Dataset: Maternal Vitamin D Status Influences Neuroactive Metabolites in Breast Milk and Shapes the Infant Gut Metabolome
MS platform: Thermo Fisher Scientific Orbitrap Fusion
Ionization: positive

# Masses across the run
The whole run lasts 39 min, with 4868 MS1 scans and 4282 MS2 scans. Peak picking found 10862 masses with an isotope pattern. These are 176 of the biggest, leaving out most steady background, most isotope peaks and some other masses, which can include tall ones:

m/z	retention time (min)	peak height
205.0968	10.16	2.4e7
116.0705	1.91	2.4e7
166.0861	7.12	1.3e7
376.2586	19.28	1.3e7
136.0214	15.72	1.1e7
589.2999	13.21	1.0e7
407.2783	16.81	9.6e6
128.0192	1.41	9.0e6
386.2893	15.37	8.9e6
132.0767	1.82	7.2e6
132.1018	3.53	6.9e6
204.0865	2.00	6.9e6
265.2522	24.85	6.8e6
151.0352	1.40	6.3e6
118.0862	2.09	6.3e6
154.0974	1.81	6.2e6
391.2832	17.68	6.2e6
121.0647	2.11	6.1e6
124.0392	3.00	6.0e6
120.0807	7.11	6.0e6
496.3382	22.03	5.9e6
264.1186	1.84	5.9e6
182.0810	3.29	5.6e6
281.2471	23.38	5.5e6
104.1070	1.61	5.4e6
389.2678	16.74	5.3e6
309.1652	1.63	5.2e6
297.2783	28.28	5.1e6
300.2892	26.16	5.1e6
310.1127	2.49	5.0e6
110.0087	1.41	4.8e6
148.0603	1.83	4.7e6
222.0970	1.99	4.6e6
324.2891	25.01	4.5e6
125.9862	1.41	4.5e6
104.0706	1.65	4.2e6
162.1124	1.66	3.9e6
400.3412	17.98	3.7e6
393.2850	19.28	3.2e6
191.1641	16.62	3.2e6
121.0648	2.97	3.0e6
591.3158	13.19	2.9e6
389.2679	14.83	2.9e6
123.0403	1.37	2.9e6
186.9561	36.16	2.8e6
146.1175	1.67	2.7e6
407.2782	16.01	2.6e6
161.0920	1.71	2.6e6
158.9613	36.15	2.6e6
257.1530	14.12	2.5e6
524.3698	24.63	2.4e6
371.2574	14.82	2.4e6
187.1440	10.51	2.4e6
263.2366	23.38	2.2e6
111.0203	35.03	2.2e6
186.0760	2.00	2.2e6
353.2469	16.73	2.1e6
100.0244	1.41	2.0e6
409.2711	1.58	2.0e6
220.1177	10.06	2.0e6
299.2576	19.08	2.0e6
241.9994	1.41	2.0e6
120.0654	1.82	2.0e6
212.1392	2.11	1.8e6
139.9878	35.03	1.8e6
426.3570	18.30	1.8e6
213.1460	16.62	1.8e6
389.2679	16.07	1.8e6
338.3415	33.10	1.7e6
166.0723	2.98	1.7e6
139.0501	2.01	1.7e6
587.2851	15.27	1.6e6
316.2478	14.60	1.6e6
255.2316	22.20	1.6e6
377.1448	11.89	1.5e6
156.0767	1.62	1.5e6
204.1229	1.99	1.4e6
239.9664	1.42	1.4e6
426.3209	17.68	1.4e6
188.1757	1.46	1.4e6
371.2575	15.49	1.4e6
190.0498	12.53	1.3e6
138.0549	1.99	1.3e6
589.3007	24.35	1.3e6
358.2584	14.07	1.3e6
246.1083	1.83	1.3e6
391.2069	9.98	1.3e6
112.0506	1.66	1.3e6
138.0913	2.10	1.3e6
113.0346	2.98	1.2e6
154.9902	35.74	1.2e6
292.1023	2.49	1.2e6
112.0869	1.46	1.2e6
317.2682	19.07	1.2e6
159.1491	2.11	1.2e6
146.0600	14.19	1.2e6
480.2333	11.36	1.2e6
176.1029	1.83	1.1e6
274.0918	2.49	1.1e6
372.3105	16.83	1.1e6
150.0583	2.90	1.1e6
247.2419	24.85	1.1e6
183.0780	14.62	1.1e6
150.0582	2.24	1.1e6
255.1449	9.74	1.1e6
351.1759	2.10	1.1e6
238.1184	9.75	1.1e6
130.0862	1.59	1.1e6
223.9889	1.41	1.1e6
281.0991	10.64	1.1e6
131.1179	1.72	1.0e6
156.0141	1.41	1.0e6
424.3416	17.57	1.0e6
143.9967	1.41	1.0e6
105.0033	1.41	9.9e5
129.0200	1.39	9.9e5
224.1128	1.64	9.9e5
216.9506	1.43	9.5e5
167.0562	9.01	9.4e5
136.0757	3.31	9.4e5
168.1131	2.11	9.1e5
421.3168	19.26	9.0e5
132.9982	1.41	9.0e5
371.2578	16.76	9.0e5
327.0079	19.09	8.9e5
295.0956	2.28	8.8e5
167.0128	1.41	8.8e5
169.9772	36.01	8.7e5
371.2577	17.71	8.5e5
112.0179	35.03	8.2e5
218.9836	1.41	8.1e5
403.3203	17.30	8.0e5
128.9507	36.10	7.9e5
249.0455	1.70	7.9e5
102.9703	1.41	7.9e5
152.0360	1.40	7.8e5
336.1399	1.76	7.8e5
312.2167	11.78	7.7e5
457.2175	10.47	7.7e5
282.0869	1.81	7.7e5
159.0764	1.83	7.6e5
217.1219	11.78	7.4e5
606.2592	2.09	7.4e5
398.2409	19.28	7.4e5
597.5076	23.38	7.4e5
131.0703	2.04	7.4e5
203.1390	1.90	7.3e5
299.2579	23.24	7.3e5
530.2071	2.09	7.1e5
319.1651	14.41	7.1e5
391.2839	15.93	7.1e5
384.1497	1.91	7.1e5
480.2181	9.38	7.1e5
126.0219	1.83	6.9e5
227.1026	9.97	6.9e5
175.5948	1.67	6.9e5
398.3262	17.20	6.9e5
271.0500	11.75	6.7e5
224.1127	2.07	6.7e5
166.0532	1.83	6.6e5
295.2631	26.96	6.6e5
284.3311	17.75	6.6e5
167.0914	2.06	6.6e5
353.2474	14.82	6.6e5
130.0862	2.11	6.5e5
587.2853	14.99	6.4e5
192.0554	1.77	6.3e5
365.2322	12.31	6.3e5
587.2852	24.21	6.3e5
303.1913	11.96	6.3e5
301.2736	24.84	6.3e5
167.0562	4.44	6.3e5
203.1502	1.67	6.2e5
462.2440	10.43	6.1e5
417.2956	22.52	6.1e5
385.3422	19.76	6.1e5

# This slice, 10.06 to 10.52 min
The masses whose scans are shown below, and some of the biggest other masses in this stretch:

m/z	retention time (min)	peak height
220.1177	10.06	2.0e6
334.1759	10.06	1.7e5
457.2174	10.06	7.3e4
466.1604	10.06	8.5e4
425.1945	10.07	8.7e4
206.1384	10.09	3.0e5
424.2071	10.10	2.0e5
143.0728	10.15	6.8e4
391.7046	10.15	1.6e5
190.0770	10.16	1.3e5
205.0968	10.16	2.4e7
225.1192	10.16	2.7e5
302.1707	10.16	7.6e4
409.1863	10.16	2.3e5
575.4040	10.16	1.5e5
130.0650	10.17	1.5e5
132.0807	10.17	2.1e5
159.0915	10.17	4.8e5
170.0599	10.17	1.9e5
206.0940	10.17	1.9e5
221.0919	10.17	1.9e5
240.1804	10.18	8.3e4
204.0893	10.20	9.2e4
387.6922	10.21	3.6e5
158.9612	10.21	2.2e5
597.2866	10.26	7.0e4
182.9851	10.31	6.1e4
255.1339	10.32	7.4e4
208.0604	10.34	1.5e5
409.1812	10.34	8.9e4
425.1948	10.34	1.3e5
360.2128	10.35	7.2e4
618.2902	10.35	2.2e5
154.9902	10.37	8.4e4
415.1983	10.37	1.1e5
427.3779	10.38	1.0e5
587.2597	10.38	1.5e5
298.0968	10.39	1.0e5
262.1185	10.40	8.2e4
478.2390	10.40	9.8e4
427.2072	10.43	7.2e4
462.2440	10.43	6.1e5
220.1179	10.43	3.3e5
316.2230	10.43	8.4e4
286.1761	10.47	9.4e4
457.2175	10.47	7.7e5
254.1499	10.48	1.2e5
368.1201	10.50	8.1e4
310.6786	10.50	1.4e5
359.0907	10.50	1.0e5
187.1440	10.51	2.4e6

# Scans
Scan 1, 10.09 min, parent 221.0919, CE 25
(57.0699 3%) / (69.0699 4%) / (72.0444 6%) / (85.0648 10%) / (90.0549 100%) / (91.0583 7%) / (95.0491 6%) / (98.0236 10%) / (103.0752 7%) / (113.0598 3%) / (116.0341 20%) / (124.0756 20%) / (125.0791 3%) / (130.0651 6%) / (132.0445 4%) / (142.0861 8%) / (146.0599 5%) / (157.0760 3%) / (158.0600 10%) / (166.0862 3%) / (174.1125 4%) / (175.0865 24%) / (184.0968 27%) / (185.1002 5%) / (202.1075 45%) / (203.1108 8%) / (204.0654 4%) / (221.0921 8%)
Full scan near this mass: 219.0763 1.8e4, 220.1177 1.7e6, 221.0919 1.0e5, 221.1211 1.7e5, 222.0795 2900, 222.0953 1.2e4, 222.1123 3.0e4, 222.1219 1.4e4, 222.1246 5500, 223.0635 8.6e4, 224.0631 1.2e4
Tentative composition C11H13N2O3+. The spectrum may be mixed.
Peak formulas, by exact mass: 221.0921 precursor | 175.0865 C10H11N2O+ | 158.0600 C10H8NO+ | 146.0599 C9H8NO+ | 130.0651 C9H8N+ | 124.0756 C7H10NO+ | 116.0341 C4H6NO3+ | 98.0236 C4H4NO2+ | 95.0491 C6H7O+ | 90.0549 C3H8NO2+ | 85.0648 C5H9O+ | 72.0444 C3H6NO+ | 69.0699 C5H9+
Candidates for C11H12N2O3 [M+H]+, with the chance of each: Oxindolylalanine, NC(CC1C(=O)Nc2ccccc21)C(=O)O, p=0.15 | something else, p=0.85

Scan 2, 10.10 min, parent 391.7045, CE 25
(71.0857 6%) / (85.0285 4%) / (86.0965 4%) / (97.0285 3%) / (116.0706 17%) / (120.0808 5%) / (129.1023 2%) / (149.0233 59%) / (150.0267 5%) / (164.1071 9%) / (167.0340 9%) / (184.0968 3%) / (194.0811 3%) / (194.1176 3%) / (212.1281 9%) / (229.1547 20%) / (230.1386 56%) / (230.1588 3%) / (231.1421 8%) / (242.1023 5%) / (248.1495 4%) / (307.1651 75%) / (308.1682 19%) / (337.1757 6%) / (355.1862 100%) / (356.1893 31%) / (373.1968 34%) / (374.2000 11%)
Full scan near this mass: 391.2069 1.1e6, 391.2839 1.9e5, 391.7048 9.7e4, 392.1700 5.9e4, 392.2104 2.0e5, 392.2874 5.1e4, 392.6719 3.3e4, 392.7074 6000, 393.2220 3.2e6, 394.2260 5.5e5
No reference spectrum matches. Formula: undetermined. Small ions: 164.1071 C10H14NO+, 116.0706 C5H10NO2+, 71.0857 C5H11+. The spectrum may be mixed.

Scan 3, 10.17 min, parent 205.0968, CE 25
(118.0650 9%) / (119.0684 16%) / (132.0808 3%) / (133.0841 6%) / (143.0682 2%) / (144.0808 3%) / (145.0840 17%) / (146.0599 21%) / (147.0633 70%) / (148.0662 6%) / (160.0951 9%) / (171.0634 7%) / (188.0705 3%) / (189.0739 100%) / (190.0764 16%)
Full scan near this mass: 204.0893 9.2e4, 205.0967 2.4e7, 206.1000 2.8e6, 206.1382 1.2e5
The ion is C11H13N2O2+. Much of the strong signal is not assigned to this ion.

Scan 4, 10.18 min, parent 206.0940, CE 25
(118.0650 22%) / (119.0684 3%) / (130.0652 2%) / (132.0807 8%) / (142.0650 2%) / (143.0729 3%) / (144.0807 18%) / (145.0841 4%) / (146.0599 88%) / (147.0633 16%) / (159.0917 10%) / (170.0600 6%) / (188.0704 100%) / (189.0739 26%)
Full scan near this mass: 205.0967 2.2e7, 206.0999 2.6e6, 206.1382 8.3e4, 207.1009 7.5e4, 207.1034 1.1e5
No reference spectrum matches. Formula: undetermined. Small ions: 159.0917 C10H11N2+, 144.0807 C10H10N+, 132.0807 C9H10N+, 118.0650 C8H8N+. The spectrum may be mixed.

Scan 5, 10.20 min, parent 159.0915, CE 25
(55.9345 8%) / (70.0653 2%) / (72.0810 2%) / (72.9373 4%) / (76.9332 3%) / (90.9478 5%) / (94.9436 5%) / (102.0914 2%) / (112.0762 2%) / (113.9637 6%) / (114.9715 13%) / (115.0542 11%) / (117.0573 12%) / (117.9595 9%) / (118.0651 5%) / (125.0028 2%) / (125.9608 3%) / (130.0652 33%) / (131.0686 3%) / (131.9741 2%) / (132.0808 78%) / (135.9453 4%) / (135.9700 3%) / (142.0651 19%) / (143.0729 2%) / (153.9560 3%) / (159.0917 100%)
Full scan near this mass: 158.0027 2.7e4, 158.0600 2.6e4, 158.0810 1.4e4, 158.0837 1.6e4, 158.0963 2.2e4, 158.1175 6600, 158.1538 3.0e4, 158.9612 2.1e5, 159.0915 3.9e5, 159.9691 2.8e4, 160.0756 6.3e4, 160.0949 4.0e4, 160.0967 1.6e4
[M+H]+ of C10H10N2; best candidate, uncertain: 1,5-Naphthalenediamine, Nc1cccc2c(N)cccc12. A better scan would help confirm this.
Peak formulas, by exact mass: 159.0917 precursor | 142.0651 C10H8N+ | 132.0808 C9H10N+ | 130.0652 C9H8N+ | 118.0651 C8H8N+ | 117.0573 C8H7N+• | 115.0542 C9H7+
Candidates for C10H10N2 [M+H]+, with the chance of each: 1,5-Naphthalenediamine, Nc1cccc2c(N)cccc12, p=0.54 | something else, p=0.46

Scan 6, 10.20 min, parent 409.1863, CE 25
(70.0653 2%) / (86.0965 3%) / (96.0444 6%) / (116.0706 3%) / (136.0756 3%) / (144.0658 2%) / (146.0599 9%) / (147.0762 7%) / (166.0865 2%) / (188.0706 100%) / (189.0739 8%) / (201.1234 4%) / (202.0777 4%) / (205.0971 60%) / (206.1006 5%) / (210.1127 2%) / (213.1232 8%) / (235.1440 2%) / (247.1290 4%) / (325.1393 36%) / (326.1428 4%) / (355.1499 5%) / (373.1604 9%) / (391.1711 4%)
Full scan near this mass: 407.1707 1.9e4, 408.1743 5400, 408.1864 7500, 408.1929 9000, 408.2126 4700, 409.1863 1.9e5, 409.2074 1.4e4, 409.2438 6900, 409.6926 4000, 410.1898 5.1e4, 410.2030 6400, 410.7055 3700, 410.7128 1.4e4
[2M+H]+ of C11H12N2O2, probably Tryptophan, NC(Cc1c[nH]c2ccccc12)C(=O)O. Class: Indoles and derivatives. Another ion of the same compound would help confirm this.
Peak formulas, by exact mass: 213.1232 C10H17N2O3+ | 205.0971 C11H13N2O2+ | 188.0706 C11H10NO2+ | 147.0762 C5H11N2O3+ | 146.0599 C9H8NO+ | 96.0444 C5H6NO+

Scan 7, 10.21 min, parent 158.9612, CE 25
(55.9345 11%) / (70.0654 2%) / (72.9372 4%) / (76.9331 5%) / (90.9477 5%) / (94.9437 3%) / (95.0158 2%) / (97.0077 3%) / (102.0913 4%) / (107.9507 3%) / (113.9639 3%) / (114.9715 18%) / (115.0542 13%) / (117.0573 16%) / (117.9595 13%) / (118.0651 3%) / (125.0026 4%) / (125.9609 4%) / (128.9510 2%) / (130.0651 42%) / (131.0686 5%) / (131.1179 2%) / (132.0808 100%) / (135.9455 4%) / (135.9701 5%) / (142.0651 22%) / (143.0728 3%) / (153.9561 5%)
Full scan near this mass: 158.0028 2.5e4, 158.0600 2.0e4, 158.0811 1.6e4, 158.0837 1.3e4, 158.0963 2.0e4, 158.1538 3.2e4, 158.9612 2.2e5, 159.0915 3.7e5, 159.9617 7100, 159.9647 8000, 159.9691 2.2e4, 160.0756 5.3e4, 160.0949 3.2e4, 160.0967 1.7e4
Reads as inorganic or metal-containing ion. A better scan would help confirm this. The spectrum may be mixed.

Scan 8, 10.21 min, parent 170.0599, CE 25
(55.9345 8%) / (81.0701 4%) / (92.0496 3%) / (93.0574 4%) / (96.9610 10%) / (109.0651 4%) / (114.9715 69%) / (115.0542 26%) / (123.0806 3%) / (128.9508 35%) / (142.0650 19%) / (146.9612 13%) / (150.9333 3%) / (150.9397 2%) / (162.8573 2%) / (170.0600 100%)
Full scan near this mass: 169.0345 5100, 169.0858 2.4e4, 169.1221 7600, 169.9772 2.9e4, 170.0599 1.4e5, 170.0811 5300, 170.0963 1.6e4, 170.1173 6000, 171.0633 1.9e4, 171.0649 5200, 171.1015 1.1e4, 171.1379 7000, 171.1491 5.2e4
The ion is C11H8NO+.

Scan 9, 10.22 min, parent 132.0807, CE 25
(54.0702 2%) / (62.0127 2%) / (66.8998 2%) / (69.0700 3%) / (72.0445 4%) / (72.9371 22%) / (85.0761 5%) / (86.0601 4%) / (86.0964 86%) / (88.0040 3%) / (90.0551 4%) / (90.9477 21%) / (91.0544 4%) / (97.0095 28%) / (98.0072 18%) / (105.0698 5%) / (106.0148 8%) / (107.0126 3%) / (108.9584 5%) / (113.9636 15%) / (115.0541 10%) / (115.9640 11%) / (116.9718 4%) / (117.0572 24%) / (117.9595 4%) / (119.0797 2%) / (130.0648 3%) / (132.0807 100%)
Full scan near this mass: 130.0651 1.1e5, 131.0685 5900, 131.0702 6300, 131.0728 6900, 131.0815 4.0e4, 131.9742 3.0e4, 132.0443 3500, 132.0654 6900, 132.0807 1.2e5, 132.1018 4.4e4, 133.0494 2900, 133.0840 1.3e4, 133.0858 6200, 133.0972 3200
The ion is C9H10N+. Much of the strong signal is not assigned to this ion.

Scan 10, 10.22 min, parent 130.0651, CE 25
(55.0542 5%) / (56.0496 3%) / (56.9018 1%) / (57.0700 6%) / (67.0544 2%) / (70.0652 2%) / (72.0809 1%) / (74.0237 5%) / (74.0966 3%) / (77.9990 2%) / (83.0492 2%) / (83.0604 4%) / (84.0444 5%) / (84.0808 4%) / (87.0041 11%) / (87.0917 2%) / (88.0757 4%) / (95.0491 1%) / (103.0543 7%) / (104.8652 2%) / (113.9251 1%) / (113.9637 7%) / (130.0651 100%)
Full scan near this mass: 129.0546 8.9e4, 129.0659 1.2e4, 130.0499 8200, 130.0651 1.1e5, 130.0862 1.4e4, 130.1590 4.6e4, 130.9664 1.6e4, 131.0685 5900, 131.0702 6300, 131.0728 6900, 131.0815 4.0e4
Tentative composition C9H8N+. The call may need more than this one scan.

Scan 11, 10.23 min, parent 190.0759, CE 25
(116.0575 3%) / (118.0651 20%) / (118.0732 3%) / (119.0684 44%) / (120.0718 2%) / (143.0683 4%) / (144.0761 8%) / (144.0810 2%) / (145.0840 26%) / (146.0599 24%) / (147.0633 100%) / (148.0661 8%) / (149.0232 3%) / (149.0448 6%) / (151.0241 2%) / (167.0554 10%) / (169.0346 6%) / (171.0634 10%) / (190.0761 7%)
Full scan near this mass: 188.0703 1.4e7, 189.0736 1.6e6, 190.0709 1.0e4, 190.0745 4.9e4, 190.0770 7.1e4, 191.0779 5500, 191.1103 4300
Reads as siloxane background ion.

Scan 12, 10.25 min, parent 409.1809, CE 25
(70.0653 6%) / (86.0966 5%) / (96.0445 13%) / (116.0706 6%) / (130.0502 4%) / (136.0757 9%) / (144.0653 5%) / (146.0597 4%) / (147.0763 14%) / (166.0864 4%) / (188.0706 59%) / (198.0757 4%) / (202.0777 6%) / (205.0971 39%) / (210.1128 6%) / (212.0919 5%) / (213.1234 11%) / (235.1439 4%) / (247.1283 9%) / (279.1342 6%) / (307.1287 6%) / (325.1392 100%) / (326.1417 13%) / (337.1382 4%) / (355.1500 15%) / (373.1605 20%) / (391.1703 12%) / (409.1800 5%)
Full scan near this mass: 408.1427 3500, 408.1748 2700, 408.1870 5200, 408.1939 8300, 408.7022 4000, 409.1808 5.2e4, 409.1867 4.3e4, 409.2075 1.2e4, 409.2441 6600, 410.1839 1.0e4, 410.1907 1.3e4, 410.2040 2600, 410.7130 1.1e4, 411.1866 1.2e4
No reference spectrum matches. Formula: undetermined. Small ions: 147.0763 C5H11N2O3+, 136.0757 C8H10NO+, 116.0706 C5H10NO2+, 96.0445 C5H6NO+, 70.0653 C4H8N+. The spectrum may be mixed.

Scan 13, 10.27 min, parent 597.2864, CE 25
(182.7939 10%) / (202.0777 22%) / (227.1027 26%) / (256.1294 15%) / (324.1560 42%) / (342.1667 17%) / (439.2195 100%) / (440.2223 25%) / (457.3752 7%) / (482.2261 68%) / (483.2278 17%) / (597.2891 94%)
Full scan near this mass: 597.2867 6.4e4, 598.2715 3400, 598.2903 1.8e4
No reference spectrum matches. Formula candidates: C33H40F3N4OS+ 0.15.

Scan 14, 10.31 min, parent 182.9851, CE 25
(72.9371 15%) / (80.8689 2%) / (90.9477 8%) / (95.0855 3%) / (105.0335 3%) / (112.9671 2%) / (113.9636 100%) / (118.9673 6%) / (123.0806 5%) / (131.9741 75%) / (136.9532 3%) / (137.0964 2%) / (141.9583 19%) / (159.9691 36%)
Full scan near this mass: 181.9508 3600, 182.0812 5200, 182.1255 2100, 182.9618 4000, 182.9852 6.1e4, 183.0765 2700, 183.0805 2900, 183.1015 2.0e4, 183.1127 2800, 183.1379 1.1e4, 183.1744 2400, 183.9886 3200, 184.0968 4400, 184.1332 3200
Reads as inorganic or metal-containing ion.

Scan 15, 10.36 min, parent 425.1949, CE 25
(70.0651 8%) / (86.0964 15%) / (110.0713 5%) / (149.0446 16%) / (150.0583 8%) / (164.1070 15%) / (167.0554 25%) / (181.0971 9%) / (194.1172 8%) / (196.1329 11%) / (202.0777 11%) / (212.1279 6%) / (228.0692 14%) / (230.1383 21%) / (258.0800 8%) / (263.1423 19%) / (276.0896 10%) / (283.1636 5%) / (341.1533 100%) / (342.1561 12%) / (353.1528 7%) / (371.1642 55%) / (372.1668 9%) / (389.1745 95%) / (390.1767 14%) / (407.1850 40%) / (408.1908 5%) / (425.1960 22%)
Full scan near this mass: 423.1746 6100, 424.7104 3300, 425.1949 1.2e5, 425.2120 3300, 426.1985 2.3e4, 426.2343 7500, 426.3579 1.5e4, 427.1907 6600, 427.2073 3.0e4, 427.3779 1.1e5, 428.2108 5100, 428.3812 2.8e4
Tentative composition C17H33N2O8S+.
Peak formulas, by exact mass: 425.1960 precursor | 407.1850 C17H31N2O7S+ | 389.1745 C17H29N2O6S+ | 371.1642 C17H27N2O5S+ | 353.1528 C17H25N2O4S+ | 341.1533 C16H25N2O4S+ | 276.0896 C11H18NO5S+ | 263.1423 C11H23N2O3S+ | 230.1383 C11H20NO4+ | 228.0692 C10H14NO3S+ | 212.1279 C11H18NO3+ | 196.1329 C11H18NO2+ | 194.1172 C11H16NO2+ | 181.0971 C9H13N2O2+ | 167.0554 C5H11O6+ | 164.1070 C10H14NO+ | 150.0583 C5H12NO2S+ | 149.0446 C5H9O5+ | 86.0964 C5H12N+ | 70.0651 C4H8N+

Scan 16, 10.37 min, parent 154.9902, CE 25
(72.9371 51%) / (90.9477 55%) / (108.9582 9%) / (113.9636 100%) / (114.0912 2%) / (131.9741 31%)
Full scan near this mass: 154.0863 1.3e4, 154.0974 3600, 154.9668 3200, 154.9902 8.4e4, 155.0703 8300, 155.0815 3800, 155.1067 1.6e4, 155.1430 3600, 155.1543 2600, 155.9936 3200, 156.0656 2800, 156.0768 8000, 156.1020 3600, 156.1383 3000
Reads as inorganic or metal-containing ion.

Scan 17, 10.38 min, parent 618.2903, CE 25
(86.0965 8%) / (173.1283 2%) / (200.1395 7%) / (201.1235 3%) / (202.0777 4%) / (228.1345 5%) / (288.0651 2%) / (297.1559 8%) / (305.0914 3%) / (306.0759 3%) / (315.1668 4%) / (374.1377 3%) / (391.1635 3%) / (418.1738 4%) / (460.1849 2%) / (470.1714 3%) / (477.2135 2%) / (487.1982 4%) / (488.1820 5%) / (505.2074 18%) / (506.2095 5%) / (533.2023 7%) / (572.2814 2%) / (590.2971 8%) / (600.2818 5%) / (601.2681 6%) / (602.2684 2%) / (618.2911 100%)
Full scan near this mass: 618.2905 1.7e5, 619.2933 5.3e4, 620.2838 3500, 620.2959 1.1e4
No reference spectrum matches. Formula: undetermined. Losses from the precursor: CO to 590.2971. Small ions: 173.1283 C8H17N2O2+, 86.0965 C5H12N+. Possible markers: 86.0965 (leucine or isoleucine immonium).

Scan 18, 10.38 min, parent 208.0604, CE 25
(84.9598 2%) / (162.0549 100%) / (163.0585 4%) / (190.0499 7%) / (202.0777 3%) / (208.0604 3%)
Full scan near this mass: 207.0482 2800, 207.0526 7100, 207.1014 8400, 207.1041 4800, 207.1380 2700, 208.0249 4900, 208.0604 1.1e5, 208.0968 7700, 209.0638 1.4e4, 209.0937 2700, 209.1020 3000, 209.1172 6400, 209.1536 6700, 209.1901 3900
Ion C10H10NO4+, likely [M+H]+ of C10H9NO4; structure open.
Peak formulas, by exact mass: 208.0604 precursor | 190.0499 C10H8NO3+ | 162.0549 C9H8NO2+

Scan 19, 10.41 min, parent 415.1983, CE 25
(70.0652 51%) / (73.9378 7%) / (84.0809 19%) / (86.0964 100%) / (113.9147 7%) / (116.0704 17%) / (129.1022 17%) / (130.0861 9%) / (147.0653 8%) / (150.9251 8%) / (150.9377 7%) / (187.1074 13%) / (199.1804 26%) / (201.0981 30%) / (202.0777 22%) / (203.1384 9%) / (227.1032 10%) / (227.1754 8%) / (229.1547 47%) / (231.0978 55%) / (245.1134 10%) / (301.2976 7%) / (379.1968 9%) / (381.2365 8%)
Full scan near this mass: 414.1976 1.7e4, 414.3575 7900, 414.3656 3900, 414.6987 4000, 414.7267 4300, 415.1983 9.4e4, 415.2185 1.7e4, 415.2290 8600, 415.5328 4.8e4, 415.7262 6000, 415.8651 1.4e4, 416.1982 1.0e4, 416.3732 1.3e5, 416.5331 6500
Tentative composition C21H27N4O5+. The call may need more than this one scan. The spectrum may be mixed.
Peak formulas, by exact mass: 245.1134 C10H17N2O5+ | 231.0978 C9H15N2O5+ | 229.1547 C11H21N2O3+ | 227.1032 C10H15N2O4+ | 203.1384 C9H19N2O3+ | 201.0981 C7H13N4O3+ | 187.1074 C8H15N2O3+ | 147.0653 C6H11O4+ | 130.0861 C6H12NO2+ | 129.1022 C6H13N2O+ | 116.0704 C5H10NO2+ | 86.0964 C5H12N+ | 84.0809 C5H10N+ | 70.0652 C4H8N+

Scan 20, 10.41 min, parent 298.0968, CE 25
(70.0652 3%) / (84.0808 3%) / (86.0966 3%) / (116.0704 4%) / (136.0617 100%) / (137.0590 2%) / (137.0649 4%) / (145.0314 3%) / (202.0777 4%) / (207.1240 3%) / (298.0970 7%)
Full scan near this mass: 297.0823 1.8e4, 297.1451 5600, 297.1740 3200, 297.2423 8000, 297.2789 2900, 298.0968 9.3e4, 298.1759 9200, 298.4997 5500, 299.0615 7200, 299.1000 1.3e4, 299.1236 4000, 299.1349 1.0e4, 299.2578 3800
[M+H]+ of C11H15N5O3S: 5'-methylthioadenosine, CSCC1OC(n2cnc3c(N)ncnc32)C(O)C1O. Class: 5'-deoxyribonucleosides.
Peak formulas, by exact mass: 298.0970 precursor | 136.0617 C5H6N5+ protonated adenine | 116.0704 C5H10NO2+
Candidates for C11H15N5O3S [M+H]+, with the chance of each: 5'-methylthioadenosine, CSCC1OC(n2cnc3c(N)ncnc32)C(O)C1O, p=0.93 | something else, p=0.07

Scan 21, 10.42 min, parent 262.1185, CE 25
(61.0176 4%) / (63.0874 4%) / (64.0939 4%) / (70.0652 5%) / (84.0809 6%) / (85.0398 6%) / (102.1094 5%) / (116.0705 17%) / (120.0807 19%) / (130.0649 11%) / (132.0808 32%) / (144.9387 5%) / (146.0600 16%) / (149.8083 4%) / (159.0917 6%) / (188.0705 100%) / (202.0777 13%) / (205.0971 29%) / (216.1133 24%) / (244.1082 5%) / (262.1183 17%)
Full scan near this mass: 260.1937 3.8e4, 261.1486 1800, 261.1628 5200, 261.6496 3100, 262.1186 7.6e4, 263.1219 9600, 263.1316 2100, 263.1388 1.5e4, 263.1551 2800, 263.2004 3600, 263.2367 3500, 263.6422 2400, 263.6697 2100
Tentatively Glycyl-tryptophan, NCC(=O)NC(Cc1c[nH]c2ccccc12)C(=O)O or a related isomer (C13H15N3O3, [M+H]+). Class: Carboxylic acids and derivatives.
Peak formulas, by exact mass: 262.1183 precursor | 244.1082 C13H14N3O2+ | 216.1133 C12H14N3O+ | 205.0971 C11H13N2O2+ | 188.0705 C11H10NO2+ | 159.0917 C10H11N2+ | 146.0600 C9H8NO+ | 132.0808 C9H10N+ | 130.0649 C9H8N+ | 120.0807 C8H10N+ | 116.0705 C5H10NO2+ | 85.0398 C3H5N2O+ | 84.0809 C5H10N+ | 70.0652 C4H8N+

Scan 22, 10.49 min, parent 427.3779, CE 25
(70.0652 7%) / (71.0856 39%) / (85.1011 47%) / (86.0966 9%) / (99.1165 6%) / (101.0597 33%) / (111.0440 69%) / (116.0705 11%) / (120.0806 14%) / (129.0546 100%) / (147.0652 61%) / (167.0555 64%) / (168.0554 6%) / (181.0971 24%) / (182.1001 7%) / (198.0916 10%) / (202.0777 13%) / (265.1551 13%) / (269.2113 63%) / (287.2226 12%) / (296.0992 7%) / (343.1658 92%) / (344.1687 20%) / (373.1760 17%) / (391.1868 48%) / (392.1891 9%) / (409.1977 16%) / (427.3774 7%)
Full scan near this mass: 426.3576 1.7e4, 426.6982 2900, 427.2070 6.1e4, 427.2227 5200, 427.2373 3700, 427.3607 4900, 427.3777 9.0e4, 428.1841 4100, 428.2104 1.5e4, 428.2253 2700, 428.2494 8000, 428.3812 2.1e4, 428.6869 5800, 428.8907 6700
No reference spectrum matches. Formula: undetermined. Small ions: 168.0554 C10H6N3+, 147.0652 C6H11O4+, 129.0546 C6H9O3+, 120.0806 C8H10N+, 116.0705 C5H10NO2+, 111.0440 C6H7O2+, 101.0597 C5H9O2+, 99.1165 C7H15+, 86.0966 C5H12N+, 85.1011 C6H13+, 71.0856 C5H11+, 70.0652 C4H8N+.

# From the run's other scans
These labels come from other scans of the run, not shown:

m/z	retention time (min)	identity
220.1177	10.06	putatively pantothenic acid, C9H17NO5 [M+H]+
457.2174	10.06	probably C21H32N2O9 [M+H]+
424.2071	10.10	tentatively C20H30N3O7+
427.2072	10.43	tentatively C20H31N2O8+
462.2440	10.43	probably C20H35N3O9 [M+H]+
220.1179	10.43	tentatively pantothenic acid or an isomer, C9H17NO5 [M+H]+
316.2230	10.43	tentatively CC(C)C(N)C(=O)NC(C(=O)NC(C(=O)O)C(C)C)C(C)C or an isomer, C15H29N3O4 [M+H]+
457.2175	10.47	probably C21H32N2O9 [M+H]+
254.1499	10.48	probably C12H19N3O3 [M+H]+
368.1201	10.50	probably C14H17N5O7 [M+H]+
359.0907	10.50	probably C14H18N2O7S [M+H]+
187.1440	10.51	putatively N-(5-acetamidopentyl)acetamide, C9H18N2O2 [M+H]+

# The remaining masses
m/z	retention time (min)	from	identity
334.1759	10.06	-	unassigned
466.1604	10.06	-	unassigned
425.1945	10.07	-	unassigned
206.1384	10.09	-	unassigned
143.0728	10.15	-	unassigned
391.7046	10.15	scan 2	unassigned
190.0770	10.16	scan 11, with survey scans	probably an isotope peak of 188.0703
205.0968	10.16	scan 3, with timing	probably [M+H]+ of the molecule that gives 409.1863 (likely Tryptophan)
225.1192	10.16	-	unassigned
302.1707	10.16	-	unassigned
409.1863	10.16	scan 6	likely Tryptophan, C11H12N2O2 [2M+H]+
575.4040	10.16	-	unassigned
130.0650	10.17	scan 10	tentatively C9H8N+
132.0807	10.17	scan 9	probably C9H10N+ (the spectrum may be mixed)
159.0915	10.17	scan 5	tentatively 1,5-Naphthalenediamine, C10H10N2 [M+H]+, usually a lab contaminant
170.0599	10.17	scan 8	probably C11H8NO+
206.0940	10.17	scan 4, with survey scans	probably an isotope peak of 205.0968
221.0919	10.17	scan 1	tentatively C11H13N2O3+ (the spectrum may be mixed)
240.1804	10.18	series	probably an ethoxylated polymer, in a series with steps of C2H4O
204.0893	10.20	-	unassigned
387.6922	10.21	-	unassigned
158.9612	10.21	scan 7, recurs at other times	probably an inorganic or metal-containing ion (perhaps background, or a peak's tail)
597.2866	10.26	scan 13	unassigned
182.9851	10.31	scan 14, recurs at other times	probably an inorganic or metal-containing ion (perhaps background, or a peak's tail)
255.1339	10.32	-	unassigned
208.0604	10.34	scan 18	probably C10H9NO4 [M+H]+
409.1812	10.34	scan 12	unassigned
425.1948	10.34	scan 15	tentatively C17H33N2O8S+
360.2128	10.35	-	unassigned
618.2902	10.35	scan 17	unassigned
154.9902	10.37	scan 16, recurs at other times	probably an inorganic or metal-containing ion (perhaps background, or a peak's tail)
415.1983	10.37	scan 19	tentatively C21H27N4O5+ (the spectrum may be mixed)
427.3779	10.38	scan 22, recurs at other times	unassigned (perhaps background, or a peak's tail)
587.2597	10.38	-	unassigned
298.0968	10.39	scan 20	5'-methylthioadenosine, C11H15N5O3S [M+H]+
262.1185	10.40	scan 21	tentatively Glycyl-tryptophan or an isomer, C13H15N3O3 [M+H]+
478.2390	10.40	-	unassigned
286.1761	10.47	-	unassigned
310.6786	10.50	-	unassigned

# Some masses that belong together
- At 10.16 min, 2 masses probably come from one molecule, likely Tryptophan (C11H12N2O2): 409.1863 [2M+H]+ and 205.0968 [M+H]+.